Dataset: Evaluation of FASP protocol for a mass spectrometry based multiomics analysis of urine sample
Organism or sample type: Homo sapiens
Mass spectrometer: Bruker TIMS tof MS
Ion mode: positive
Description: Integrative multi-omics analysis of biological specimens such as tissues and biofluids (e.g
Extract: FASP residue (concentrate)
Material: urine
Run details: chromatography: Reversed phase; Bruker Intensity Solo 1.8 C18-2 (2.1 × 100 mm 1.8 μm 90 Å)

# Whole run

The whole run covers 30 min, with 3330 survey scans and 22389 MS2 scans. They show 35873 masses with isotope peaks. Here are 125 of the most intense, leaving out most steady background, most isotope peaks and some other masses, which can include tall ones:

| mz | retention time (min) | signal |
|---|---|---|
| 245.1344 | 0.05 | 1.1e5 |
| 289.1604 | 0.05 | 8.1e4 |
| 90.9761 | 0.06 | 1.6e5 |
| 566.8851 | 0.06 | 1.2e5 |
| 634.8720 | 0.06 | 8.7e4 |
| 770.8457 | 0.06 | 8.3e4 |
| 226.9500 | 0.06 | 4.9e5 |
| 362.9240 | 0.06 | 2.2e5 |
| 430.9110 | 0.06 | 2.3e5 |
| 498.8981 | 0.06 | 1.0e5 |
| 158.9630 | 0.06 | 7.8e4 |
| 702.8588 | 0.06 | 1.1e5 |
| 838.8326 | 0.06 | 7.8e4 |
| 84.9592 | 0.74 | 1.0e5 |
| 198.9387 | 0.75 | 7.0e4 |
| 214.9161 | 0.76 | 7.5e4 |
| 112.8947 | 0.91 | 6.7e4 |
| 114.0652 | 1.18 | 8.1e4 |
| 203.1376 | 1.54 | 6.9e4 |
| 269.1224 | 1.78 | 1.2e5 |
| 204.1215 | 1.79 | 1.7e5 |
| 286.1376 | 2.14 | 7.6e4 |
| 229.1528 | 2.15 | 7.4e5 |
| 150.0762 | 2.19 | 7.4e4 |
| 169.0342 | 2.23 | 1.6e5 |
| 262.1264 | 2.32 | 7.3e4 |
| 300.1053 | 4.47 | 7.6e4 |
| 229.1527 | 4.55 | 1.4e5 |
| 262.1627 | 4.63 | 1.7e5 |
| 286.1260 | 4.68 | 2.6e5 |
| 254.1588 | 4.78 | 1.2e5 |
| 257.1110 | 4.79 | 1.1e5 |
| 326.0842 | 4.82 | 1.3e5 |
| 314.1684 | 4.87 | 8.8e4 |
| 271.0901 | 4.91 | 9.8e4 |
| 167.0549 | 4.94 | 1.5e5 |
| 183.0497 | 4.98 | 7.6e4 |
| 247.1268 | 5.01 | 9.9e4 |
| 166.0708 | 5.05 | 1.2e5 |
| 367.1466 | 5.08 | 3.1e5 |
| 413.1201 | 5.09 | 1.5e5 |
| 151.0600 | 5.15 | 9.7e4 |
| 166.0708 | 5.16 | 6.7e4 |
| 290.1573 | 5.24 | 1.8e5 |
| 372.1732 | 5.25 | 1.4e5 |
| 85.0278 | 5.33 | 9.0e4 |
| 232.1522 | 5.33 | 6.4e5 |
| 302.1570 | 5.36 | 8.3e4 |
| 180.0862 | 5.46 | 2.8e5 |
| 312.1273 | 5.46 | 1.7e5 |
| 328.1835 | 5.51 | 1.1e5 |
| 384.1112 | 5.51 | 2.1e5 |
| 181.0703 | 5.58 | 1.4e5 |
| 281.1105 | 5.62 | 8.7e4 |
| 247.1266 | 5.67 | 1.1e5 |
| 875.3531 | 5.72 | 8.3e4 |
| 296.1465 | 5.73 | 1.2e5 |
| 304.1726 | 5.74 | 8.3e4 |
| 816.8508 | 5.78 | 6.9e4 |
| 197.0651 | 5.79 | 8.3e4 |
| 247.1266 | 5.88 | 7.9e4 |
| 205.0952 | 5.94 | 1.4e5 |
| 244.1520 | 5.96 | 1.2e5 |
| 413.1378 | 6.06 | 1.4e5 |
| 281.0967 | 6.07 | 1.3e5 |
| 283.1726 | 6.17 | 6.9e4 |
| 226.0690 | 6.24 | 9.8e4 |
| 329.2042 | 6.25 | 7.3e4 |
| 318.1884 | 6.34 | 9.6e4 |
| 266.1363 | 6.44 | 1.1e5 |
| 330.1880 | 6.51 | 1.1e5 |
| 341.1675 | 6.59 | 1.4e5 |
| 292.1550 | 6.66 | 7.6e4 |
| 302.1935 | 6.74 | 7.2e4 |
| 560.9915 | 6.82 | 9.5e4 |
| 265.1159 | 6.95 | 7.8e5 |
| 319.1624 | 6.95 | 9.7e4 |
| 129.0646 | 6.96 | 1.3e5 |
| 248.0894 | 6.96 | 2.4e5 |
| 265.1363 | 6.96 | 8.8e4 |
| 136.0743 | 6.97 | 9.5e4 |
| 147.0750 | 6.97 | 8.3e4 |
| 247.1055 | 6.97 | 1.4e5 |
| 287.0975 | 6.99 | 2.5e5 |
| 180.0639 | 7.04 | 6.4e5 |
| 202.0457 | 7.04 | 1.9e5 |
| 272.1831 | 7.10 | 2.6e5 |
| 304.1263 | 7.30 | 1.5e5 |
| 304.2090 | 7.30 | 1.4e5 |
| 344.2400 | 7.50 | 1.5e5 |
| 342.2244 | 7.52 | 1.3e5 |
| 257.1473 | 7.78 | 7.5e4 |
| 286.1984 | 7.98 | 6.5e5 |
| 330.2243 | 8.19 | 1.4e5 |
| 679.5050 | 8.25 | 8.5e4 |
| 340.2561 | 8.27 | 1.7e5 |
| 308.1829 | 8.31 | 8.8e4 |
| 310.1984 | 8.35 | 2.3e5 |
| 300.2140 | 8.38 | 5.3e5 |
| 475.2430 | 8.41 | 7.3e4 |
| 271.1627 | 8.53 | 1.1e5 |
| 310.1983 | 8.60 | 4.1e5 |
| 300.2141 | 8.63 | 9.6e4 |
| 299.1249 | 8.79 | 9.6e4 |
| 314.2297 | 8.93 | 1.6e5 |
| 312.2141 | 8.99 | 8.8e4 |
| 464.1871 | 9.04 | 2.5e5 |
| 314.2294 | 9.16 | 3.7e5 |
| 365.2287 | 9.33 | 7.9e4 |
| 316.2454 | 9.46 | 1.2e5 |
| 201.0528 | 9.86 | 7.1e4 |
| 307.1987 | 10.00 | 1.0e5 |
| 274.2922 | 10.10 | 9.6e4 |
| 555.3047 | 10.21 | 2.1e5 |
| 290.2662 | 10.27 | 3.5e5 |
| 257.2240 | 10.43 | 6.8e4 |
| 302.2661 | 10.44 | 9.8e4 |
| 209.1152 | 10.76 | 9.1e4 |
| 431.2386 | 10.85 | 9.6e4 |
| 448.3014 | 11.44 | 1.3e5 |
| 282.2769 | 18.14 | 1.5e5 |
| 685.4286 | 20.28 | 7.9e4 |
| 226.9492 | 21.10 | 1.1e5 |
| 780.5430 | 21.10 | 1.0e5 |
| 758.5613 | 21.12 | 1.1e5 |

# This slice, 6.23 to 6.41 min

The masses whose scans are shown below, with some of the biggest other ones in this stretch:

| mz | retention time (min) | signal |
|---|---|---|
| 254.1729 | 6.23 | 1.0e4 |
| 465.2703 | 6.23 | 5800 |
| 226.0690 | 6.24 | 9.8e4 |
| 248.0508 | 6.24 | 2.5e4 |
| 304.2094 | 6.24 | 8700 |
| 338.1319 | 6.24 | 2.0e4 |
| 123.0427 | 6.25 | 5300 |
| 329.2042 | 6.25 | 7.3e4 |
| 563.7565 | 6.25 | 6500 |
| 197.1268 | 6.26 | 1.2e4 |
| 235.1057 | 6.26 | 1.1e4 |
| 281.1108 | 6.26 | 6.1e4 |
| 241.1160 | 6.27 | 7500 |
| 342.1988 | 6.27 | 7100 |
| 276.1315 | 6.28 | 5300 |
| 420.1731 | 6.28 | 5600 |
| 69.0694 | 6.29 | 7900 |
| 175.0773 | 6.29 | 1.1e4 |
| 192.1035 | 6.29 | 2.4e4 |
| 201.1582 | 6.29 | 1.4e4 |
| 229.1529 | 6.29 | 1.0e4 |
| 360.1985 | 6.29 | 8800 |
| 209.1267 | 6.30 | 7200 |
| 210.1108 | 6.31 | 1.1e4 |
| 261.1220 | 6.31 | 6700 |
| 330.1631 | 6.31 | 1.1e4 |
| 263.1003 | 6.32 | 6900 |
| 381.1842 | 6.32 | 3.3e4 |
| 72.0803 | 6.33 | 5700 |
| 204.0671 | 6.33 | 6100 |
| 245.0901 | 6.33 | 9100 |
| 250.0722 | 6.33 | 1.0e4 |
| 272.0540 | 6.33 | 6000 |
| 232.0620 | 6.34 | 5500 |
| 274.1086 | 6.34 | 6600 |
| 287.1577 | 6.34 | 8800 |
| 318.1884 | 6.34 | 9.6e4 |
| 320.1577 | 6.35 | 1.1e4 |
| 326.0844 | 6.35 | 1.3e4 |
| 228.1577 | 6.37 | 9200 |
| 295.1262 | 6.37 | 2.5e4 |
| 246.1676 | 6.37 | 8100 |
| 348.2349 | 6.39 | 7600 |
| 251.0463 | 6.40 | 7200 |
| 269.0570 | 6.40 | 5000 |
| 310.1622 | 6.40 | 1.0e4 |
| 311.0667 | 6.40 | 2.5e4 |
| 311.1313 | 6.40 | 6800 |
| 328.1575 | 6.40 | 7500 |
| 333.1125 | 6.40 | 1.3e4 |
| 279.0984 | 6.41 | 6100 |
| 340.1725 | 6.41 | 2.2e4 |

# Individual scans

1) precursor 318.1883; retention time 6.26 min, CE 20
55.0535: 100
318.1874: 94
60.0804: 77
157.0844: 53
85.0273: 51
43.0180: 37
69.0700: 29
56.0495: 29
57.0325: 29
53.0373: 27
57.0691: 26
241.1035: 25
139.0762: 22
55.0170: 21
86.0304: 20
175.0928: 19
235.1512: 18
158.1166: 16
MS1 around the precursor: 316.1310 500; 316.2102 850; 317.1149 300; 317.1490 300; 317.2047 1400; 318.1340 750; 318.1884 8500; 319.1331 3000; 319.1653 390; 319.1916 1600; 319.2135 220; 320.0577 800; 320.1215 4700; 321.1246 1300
acylcarnitine; CAR 8:1;O2; C15H27NO6; [M+H]+. The places of the oxygens and of any double bond are not determined.
Peak formulas, by exact mass: 43.0180 C2H3O+; 53.0373 C4H5+; 55.0170 C3H3O+; 55.0535 C4H7+; 56.0495 C3H6N+; 57.0325 C3H5O+; 57.0691 C4H9+; 60.0804 C3H10N+; 69.0700 C5H9+; 85.0273 C4H5O2+; 157.0844 C8H13O3+; 158.1166 C8H16NO2+; 318.1874 precursor

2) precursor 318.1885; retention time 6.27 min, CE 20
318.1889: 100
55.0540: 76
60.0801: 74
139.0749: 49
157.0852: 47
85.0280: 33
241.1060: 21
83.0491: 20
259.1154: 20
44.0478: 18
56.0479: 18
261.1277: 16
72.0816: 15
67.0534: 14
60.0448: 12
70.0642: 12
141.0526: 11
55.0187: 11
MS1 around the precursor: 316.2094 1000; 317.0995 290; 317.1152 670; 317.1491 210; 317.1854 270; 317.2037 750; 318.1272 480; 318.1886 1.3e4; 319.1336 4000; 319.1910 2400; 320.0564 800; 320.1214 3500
[M+H]+ of CAR 8:1;O2, C15H27NO6 (rule-based lipid annotation). The places of the oxygens and of any double bond are not determined.
Peak formulas, by exact mass: 55.0540 C4H7+; 60.0448 C2H6NO+; 60.0801 C3H10N+; 67.0534 C5H7+; 70.0642 C4H8N+; 83.0491 C5H7O+; 85.0280 C4H5O2+; 139.0749 C8H11O2+; 141.0526 C7H9O3+; 157.0852 C8H13O3+; 241.1060 C12H17O5+; 259.1154 C12H19O6+; 318.1889 precursor

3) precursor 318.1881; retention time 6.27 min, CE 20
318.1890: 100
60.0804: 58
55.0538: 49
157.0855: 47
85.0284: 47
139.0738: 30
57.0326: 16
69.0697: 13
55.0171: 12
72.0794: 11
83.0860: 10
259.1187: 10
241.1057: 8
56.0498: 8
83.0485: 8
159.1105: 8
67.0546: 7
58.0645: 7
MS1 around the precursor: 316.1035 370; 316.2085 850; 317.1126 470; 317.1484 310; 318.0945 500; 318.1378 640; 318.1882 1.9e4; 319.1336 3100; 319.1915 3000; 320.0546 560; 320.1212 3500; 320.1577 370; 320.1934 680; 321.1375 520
Level 3: CAR 8:1;O2 | C15H27NO6 | [M+H]+. Only the carbons, unsaturation and extra oxygens of the chain are known.
Peak formulas, by exact mass: 55.0171 C3H3O+; 55.0538 C4H7+; 56.0498 C3H6N+; 57.0326 C3H5O+; 58.0645 C3H8N+; 60.0804 C3H10N+; 67.0546 C5H7+; 69.0697 C5H9+; 72.0794 C4H10N+; 83.0485 C5H7O+; 85.0284 C4H5O2+; 139.0738 C8H11O2+; 157.0855 C8H13O3+; 241.1057 C12H17O5+; 318.1890 precursor

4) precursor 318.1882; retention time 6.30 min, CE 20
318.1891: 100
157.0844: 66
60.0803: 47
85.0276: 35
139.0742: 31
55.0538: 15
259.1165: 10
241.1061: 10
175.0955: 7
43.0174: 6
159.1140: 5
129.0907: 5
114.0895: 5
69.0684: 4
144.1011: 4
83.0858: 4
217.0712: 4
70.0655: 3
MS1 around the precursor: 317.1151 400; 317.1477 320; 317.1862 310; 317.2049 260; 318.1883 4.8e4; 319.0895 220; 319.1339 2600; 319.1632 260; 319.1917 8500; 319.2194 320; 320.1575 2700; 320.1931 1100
[M+H]+ of CAR 8:1;O2, C15H27NO6 (rule-based lipid annotation). The places of the oxygens and of any double bond are not determined.
Peak formulas, by exact mass: 43.0174 C2H3O+; 55.0538 C4H7+; 60.0803 C3H10N+; 69.0684 C5H9+; 70.0655 C4H8N+; 83.0858 C6H11+; 85.0276 C4H5O2+; 114.0895 C6H12NO+; 129.0907 C7H13O2+; 139.0742 C8H11O2+; 144.1011 C7H14NO2+; 157.0844 C8H13O3+; 175.0955 C8H15O4+; 241.1061 C12H17O5+; 259.1165 C12H19O6+; 318.1891 precursor

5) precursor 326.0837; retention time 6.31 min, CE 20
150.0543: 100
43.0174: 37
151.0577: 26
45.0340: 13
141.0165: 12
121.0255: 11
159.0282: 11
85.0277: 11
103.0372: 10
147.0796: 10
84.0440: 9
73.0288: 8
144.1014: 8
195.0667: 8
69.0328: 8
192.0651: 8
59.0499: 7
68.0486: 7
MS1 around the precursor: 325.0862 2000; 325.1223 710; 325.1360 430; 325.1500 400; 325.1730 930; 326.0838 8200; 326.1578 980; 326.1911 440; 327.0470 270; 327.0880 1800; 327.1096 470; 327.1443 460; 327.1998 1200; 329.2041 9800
Best ion formula, uncertain: C14H16NO8+.
Peak formulas, by exact mass: 43.0174 C2H3O+; 45.0340 C2H5O+; 68.0486 C4H6N+; 69.0328 C4H5O+; 73.0288 C3H5O2+; 84.0440 C4H6NO+; 85.0277 C4H5O2+; 103.0372 C4H7O3+; 141.0165 C6H5O4+; 147.0796 C10H11O+; 150.0543 C8H8NO2+; 159.0282 C6H7O5+; 192.0651 C10H10NO3+

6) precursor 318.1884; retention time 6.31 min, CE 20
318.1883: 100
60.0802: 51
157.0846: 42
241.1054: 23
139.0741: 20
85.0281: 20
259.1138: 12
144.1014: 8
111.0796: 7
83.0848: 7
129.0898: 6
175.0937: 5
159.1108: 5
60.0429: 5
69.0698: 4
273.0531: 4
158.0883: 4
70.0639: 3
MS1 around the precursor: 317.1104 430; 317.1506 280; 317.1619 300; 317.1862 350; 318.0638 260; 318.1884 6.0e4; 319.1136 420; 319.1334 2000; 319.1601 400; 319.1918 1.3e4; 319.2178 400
Ion formula C15H28NO6+; adduct and structure open.
Peak formulas, by exact mass: 60.0802 C3H10N+; 69.0698 C5H9+; 70.0639 C4H8N+; 83.0848 C6H11+; 85.0281 C4H5O2+; 111.0796 C7H11O+; 129.0898 C7H13O2+; 139.0741 C8H11O2+; 144.1014 C7H14NO2+; 157.0846 C8H13O3+; 241.1054 C12H17O5+; 318.1883 precursor

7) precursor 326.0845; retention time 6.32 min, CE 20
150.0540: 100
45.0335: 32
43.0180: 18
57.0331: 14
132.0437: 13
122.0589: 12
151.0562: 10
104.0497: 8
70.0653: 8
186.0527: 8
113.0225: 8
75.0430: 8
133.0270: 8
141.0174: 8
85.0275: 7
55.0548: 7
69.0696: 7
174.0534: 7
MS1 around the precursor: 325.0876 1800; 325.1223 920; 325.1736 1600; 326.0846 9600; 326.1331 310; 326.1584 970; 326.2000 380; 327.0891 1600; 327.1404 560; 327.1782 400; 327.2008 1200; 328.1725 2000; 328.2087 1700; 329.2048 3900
Best ion formula, uncertain: C14H16NO8+.
Peak formulas, by exact mass: 43.0180 C2H3O+; 45.0335 C2H5O+; 55.0548 C4H7+; 57.0331 C3H5O+; 69.0696 C5H9+; 70.0653 C4H8N+; 75.0430 C3H7O2+; 85.0275 C4H5O2+; 104.0497 C7H6N+; 113.0225 C5H5O3+; 122.0589 C7H8NO+; 132.0437 C8H6NO+; 133.0270 C8H5O2+; 141.0174 C6H5O4+; 150.0540 C8H8NO2+; 174.0534 C10H8NO2+; 186.0527 C11H8NO2+

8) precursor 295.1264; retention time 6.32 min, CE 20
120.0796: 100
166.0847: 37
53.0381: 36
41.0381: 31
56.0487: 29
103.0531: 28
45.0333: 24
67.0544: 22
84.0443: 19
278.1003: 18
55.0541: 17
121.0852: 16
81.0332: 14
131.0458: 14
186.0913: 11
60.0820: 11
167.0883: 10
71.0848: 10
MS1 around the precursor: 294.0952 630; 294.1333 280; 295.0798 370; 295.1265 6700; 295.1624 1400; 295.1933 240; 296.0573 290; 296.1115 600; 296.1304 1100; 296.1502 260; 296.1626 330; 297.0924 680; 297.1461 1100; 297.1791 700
Likely Glutamylphenylalanine, NC(CCC(=O)NC(Cc1ccccc1)C(=O)O)C(=O)O (C14H18N2O5, [M+H]+). Likely class: Carboxylic acids and derivatives.
Chance of each structure for C14H18N2O5 [M+H]+: Glutamylphenylalanine, NC(CCC(=O)NC(Cc1ccccc1)C(=O)O)C(=O)O, p=0.78; none of these, p=0.22
Peak formulas, by exact mass: 41.0381 C3H5+; 45.0333 C2H5O+; 53.0381 C4H5+; 55.0541 C4H7+; 56.0487 C3H6N+; 67.0544 C5H7+; 71.0848 C5H11+; 81.0332 C5H5O+; 84.0443 C4H6NO+; 103.0531 C8H7+; 120.0796 C8H10N+ phenylalanine immonium; 166.0847 C9H12NO2+ (piece *NC(Cc1ccccc1)C(=O)O); 278.1003 C14H16NO5+

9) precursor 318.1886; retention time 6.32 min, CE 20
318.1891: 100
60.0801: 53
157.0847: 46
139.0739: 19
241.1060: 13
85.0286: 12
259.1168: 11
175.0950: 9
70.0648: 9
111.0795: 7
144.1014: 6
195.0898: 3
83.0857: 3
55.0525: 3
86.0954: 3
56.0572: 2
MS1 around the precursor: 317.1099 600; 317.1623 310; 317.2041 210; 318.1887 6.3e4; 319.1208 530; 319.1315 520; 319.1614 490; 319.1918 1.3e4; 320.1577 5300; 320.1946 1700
Ion formula C15H28NO6+; adduct and structure open.
Peak formulas, by exact mass: 60.0801 C3H10N+; 70.0648 C4H8N+; 83.0857 C6H11+; 85.0286 C4H5O2+; 86.0954 C5H12N+; 111.0795 C7H11O+; 139.0739 C8H11O2+; 144.1014 C7H14NO2+; 157.0847 C8H13O3+; 175.0950 C8H15O4+; 241.1060 C12H17O5+; 318.1891 precursor

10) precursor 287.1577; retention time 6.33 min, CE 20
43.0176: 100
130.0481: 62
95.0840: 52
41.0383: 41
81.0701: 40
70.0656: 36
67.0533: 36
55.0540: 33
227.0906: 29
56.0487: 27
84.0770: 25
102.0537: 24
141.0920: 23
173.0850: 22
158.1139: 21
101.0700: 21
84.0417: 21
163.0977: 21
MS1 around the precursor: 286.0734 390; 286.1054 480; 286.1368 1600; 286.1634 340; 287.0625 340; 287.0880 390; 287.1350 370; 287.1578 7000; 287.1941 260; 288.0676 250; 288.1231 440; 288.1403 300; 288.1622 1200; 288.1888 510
Low-mass fragments fit 102.0537 C4H8NO2+, 101.0700 C4H9N2O+, 67.0533 C5H7+, 56.0487 C3H6N+, 55.0540 C4H7+, 43.0176 C2H3O+, 41.0383 C3H5+.

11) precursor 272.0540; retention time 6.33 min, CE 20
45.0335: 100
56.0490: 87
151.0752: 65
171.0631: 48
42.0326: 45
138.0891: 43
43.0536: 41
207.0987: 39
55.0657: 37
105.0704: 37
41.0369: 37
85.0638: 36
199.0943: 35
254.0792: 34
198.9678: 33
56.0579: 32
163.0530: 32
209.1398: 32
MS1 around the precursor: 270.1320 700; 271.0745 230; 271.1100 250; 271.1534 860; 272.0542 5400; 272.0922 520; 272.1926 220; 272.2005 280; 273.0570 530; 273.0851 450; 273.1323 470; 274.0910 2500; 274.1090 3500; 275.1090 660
Low-mass fragments fit 56.0490 C3H6N+, 45.0335 C2H5O+, 43.0536 C3H7+.

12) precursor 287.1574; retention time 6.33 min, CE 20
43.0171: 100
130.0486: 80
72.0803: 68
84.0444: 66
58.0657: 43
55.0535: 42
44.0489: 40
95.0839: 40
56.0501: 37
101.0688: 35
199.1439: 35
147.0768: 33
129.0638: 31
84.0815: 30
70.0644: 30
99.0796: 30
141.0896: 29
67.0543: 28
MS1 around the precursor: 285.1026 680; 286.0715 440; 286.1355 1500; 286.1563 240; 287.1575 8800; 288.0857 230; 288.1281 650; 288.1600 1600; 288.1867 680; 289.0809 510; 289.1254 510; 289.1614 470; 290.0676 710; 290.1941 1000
Low-mass fragments fit 141.0896 C8H13O2+, 130.0486 C5H8NO3+, 99.0796 C6H11O+, 72.0803 C4H10N+, 70.0644 C4H8N+, 55.0535 C4H7+, 44.0489 C2H6N+, 43.0171 C2H3O+. Often a marker: 70.0644 (proline immonium); isomers are possible.

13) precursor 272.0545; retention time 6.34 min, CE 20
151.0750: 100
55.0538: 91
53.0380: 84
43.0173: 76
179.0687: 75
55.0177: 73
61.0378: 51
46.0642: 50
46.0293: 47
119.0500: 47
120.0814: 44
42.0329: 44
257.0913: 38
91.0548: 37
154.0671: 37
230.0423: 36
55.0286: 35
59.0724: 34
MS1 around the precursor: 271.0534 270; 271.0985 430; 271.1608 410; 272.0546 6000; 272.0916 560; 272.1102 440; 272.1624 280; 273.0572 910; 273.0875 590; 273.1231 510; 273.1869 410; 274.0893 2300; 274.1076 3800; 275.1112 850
Low-mass fragments fit 55.0538 C4H7+, 55.0286 C2H3N2+, 55.0177 C3H3O+, 53.0380 C4H5+, 43.0173 C2H3O+.

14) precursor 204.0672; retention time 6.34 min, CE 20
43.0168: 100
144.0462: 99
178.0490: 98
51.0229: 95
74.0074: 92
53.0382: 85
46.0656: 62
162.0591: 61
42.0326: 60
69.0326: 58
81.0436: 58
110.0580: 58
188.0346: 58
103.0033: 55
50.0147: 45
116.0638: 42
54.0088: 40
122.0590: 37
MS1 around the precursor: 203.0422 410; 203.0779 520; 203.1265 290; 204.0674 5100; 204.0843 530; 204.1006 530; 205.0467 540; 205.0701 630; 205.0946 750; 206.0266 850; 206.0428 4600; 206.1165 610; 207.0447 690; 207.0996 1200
Best ion formula, uncertain: C8H14NO3S+. The call may need more than this one scan.
Peak formulas, by exact mass: 42.0326 C2H4N+; 43.0168 C2H3O+; 46.0656 C2H8N+; 50.0147 C4H2+•; 51.0229 C4H3+; 53.0382 C4H5+; 69.0326 C4H5O+; 122.0590 C7H8NO+; 144.0462 C6H10NOS+

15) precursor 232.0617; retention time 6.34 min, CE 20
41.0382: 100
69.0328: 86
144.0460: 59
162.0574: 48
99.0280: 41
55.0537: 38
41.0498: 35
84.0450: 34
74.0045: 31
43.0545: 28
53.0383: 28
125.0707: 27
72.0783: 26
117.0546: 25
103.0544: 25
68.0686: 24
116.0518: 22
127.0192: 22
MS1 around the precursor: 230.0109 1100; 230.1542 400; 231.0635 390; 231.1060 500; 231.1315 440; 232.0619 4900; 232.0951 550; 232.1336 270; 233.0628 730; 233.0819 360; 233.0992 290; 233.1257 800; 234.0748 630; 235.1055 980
Best ion formula, uncertain: C9H14NO4S+. The call may need more than this one scan.
Chance of each structure for C9H15NO5S [M+H-H2O]+: CC(=O)NC(CSCC(C)C(=O)O)C(=O)O, p=0.12; none of these, p=0.88
Peak formulas, by exact mass: 41.0382 C3H5+; 43.0545 C3H7+; 53.0383 C4H5+; 55.0537 C4H7+; 69.0328 C4H5O+; 74.0045 C2H4NS+; 103.0544 C8H7+; 116.0518 C5H10NS+; 117.0546 C5H9O3+; 144.0460 C6H10NOS+; 162.0574 C6H12NO2S+

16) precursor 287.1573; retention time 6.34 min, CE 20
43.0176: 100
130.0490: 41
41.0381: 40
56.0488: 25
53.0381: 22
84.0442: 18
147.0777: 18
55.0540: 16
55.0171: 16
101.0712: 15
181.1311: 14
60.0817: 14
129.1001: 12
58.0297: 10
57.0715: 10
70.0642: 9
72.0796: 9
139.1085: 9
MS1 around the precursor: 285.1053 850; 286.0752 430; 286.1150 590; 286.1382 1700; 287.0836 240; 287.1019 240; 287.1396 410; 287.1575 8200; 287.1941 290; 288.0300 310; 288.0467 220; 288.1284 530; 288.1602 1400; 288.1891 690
Best ion formula, uncertain: C13H23N2O5+.
Peak formulas, by exact mass: 41.0381 C3H5+; 43.0176 C2H3O+; 53.0381 C4H5+; 55.0171 C3H3O+; 55.0540 C4H7+; 56.0488 C3H6N+; 70.0642 C4H8N+; 72.0796 C4H10N+; 84.0442 C4H6NO+; 101.0712 C4H9N2O+; 130.0490 C5H8NO3+

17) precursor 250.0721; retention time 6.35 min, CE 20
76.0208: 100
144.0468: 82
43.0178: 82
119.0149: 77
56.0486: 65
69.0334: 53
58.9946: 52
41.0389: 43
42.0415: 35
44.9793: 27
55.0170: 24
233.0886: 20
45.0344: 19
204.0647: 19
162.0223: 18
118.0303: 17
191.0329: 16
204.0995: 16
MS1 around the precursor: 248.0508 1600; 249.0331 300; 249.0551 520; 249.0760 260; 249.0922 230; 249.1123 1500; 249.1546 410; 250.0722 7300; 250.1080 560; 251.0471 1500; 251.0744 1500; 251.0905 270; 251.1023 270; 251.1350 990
Best ion formula, uncertain: C9H16NO5S+.
Chance of each structure: CC(=O)NC(CSCC(C)C(=O)O)C(=O)O as [M+H]+, p=0.20; CN1C(=O)CSC1C1OC(CO)C(O)C1O as [M+H]+, p=0.07; S-(2,3,4-trihydroxybutyl)mercapturic acid, CC(=O)NC(CSCC(O)C(O)CO)C(=O)O as [M+H-H2O]+, p=0.05; none of these, p=0.68
Peak formulas, by exact mass: 41.0389 C3H5+; 43.0178 C2H3O+; 44.9793 CHS+; 55.0170 C3H3O+; 56.0486 C3H6N+; 58.9946 C2H3S+; 69.0334 C4H5O+; 76.0208 C2H6NS+; 118.0303 C4H8NOS+; 119.0149 C4H7O2S+; 144.0468 C6H10NOS+

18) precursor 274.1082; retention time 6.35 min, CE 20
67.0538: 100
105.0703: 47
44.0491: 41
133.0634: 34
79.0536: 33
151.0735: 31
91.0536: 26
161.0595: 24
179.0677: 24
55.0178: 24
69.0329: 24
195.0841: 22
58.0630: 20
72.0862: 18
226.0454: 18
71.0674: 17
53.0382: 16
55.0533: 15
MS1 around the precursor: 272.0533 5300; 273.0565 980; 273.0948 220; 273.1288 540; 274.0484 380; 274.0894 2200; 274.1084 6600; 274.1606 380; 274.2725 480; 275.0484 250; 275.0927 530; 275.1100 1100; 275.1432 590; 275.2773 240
Low-mass fragments fit 91.0536 C7H7+, 79.0536 C6H7+, 69.0329 C4H5O+, 67.0538 C5H7+, 55.0533 C4H7+, 55.0178 C3H3O+, 53.0382 C4H5+, 44.0491 C2H6N+. Often a marker: 91.0536 (benzyl or tropylium); isomers are possible.

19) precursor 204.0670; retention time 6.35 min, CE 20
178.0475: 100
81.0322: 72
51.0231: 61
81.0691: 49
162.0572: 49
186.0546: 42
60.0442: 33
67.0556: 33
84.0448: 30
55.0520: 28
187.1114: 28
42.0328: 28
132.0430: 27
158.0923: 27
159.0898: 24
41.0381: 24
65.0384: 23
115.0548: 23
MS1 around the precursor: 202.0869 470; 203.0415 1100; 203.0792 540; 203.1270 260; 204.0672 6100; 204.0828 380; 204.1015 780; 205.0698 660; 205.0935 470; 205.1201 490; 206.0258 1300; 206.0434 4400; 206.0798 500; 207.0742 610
Precursor loses C2H2O to 162.0572. Low-mass fragments fit 81.0691 C6H9+, 65.0384 C5H5+, 60.0442 C2H6NO+, 51.0231 C4H3+, 41.0381 C3H5+.

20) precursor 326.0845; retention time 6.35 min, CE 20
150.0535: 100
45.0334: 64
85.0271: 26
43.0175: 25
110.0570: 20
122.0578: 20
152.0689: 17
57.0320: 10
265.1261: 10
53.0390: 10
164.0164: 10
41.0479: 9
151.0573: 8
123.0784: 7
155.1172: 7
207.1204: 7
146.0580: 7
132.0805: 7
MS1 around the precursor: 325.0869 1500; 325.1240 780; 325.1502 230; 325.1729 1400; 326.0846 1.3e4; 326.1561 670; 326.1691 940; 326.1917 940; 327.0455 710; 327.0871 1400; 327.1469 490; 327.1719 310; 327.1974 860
Best ion formula, uncertain: C14H16NO8+.
Peak formulas, by exact mass: 43.0175 C2H3O+; 45.0334 C2H5O+; 53.0390 C4H5+; 85.0271 C4H5O2+; 132.0805 C9H10N+; 146.0580 C9H8NO+; 150.0535 C8H8NO2+; 152.0689 C8H10NO2+

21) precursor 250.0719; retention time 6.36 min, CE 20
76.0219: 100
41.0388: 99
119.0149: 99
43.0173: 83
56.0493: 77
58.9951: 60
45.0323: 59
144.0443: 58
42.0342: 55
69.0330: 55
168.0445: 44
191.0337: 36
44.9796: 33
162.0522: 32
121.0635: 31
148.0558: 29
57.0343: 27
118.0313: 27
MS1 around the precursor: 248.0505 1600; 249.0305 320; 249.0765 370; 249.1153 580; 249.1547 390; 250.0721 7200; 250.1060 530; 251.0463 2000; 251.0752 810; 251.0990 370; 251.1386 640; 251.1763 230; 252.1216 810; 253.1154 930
Best ion formula, uncertain: C9H16NO5S+. The call may need more than this one scan.
Peak formulas, by exact mass: 41.0388 C3H5+; 42.0342 C2H4N+; 43.0173 C2H3O+; 44.9796 CHS+; 45.0323 C2H5O+; 56.0493 C3H6N+; 58.9951 C2H3S+; 69.0330 C4H5O+; 76.0219 C2H6NS+; 118.0313 C4H8NOS+; 119.0149 C4H7O2S+; 121.0635 C8H9O+; 144.0443 C9H6NO+

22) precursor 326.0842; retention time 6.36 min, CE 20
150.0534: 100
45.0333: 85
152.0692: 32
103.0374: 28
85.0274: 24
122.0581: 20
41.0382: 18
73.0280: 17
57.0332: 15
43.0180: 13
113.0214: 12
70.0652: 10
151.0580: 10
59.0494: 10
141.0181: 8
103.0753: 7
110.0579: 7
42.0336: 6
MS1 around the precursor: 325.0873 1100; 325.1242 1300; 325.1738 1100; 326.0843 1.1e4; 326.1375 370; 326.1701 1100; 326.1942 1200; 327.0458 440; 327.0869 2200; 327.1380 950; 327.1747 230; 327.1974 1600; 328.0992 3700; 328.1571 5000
C14H16NO8+; most likely C14H15NO8 as [M+H]+. No structure assigned. Likely class: Organooxygen compounds.
Peak formulas, by exact mass: 41.0382 C3H5+; 42.0336 C2H4N+; 43.0180 C2H3O+; 45.0333 C2H5O+; 57.0332 C3H5O+; 59.0494 C3H7O+; 70.0652 C4H8N+; 73.0280 C3H5O2+; 85.0274 C4H5O2+; 103.0374 C4H7O3+; 103.0753 C5H11O2+; 141.0181 C6H5O4+; 150.0534 C8H8NO2+; 152.0692 C8H10NO2+

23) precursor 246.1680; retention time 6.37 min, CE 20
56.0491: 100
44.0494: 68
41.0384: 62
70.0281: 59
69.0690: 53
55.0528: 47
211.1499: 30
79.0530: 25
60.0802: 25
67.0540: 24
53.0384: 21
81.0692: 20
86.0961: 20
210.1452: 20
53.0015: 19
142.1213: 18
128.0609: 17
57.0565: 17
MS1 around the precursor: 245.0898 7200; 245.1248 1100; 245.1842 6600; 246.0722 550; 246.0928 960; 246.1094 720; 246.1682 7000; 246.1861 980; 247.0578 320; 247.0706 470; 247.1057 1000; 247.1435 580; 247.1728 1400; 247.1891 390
Best ion formula, uncertain: C12H24NO4+.
Peak formulas, by exact mass: 41.0384 C3H5+; 44.0494 C2H6N+; 53.0015 C3HO+; 53.0384 C4H5+; 55.0528 C4H7+; 56.0491 C3H6N+; 60.0802 C3H10N+; 67.0540 C5H7+; 69.0690 C5H9+; 70.0281 C3H4NO+; 79.0530 C6H7+; 81.0692 C6H9+; 86.0961 C5H12N+; 128.0609 C10H8+•; 142.1213 C8H16NO+

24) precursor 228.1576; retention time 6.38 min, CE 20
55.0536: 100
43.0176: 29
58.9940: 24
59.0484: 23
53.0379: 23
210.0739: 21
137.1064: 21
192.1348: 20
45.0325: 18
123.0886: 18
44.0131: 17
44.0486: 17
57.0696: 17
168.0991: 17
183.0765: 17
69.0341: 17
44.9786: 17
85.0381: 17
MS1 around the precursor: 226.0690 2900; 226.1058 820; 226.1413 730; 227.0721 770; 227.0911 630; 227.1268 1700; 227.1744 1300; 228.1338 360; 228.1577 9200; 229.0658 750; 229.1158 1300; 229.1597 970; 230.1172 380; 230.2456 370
Best ion formula, uncertain: C12H22NO3+.
Peak formulas, by exact mass: 43.0176 C2H3O+; 44.0131 CH2NO+; 44.0486 C2H6N+; 45.0325 C2H5O+; 53.0379 C4H5+; 55.0536 C4H7+; 57.0696 C4H9+; 59.0484 C3H7O+

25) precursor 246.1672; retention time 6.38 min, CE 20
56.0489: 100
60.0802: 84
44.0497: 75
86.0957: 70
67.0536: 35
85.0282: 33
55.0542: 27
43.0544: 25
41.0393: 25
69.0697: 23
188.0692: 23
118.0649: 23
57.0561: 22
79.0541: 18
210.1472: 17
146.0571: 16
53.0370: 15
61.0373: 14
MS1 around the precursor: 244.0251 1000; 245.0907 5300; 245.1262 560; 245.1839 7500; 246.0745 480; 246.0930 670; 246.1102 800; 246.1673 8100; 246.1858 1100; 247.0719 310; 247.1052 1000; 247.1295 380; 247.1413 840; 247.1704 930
Best ion formula, uncertain: C12H24NO4+.
Peak formulas, by exact mass: 41.0393 C3H5+; 43.0544 C3H7+; 44.0497 C2H6N+; 55.0542 C4H7+; 56.0489 C3H6N+; 60.0802 C3H10N+; 67.0536 C5H7+; 69.0697 C5H9+; 79.0541 C6H7+; 85.0282 C4H5O2+; 86.0957 C5H12N+; 118.0649 C8H8N+; 210.1472 C12H20NO2+

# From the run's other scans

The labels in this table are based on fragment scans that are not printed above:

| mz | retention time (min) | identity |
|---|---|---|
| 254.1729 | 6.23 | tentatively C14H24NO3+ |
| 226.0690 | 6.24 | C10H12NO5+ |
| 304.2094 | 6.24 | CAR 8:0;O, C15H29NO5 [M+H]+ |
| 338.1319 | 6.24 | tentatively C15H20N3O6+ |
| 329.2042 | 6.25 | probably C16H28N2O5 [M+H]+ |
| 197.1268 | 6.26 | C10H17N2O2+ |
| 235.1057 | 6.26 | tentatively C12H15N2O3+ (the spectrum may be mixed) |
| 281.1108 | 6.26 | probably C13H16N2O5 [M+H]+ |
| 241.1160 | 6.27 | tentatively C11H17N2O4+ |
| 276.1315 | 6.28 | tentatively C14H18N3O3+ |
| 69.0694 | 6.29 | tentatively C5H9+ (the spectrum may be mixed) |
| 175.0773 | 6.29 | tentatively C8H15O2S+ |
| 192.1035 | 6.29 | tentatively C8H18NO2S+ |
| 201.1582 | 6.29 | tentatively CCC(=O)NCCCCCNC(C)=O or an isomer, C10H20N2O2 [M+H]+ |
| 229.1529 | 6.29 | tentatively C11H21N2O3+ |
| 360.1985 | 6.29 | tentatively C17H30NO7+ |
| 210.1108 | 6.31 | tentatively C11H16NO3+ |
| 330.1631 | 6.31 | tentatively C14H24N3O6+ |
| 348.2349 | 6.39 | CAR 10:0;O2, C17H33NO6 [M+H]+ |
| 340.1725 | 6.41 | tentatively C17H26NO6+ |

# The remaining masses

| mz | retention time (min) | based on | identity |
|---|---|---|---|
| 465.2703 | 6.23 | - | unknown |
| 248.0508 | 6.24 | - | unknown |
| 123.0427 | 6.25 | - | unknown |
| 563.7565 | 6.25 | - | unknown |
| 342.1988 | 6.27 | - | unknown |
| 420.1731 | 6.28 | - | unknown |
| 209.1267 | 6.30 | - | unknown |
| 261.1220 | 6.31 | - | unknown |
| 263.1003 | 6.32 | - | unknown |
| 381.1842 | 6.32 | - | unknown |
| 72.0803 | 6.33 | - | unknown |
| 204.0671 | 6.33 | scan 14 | tentatively C8H14NO3S+ |
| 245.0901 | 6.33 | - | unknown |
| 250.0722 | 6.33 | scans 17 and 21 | tentatively C9H16NO5S+ |
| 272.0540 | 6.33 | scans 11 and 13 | unknown |
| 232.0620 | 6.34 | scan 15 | tentatively C9H14NO4S+ |
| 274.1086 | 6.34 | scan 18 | unknown |
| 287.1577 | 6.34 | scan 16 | tentatively C13H23N2O5+ |
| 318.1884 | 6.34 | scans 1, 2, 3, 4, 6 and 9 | CAR 8:1;O2, C15H27NO6 [M+H]+ |
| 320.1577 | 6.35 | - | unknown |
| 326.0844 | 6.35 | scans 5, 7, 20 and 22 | probably C14H15NO8 [M+H]+ |
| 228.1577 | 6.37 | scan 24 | tentatively C12H22NO3+ |
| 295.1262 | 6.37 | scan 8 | likely Glutamylphenylalanine, C14H18N2O5 [M+H]+ |
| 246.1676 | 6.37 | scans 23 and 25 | tentatively C12H24NO4+ |
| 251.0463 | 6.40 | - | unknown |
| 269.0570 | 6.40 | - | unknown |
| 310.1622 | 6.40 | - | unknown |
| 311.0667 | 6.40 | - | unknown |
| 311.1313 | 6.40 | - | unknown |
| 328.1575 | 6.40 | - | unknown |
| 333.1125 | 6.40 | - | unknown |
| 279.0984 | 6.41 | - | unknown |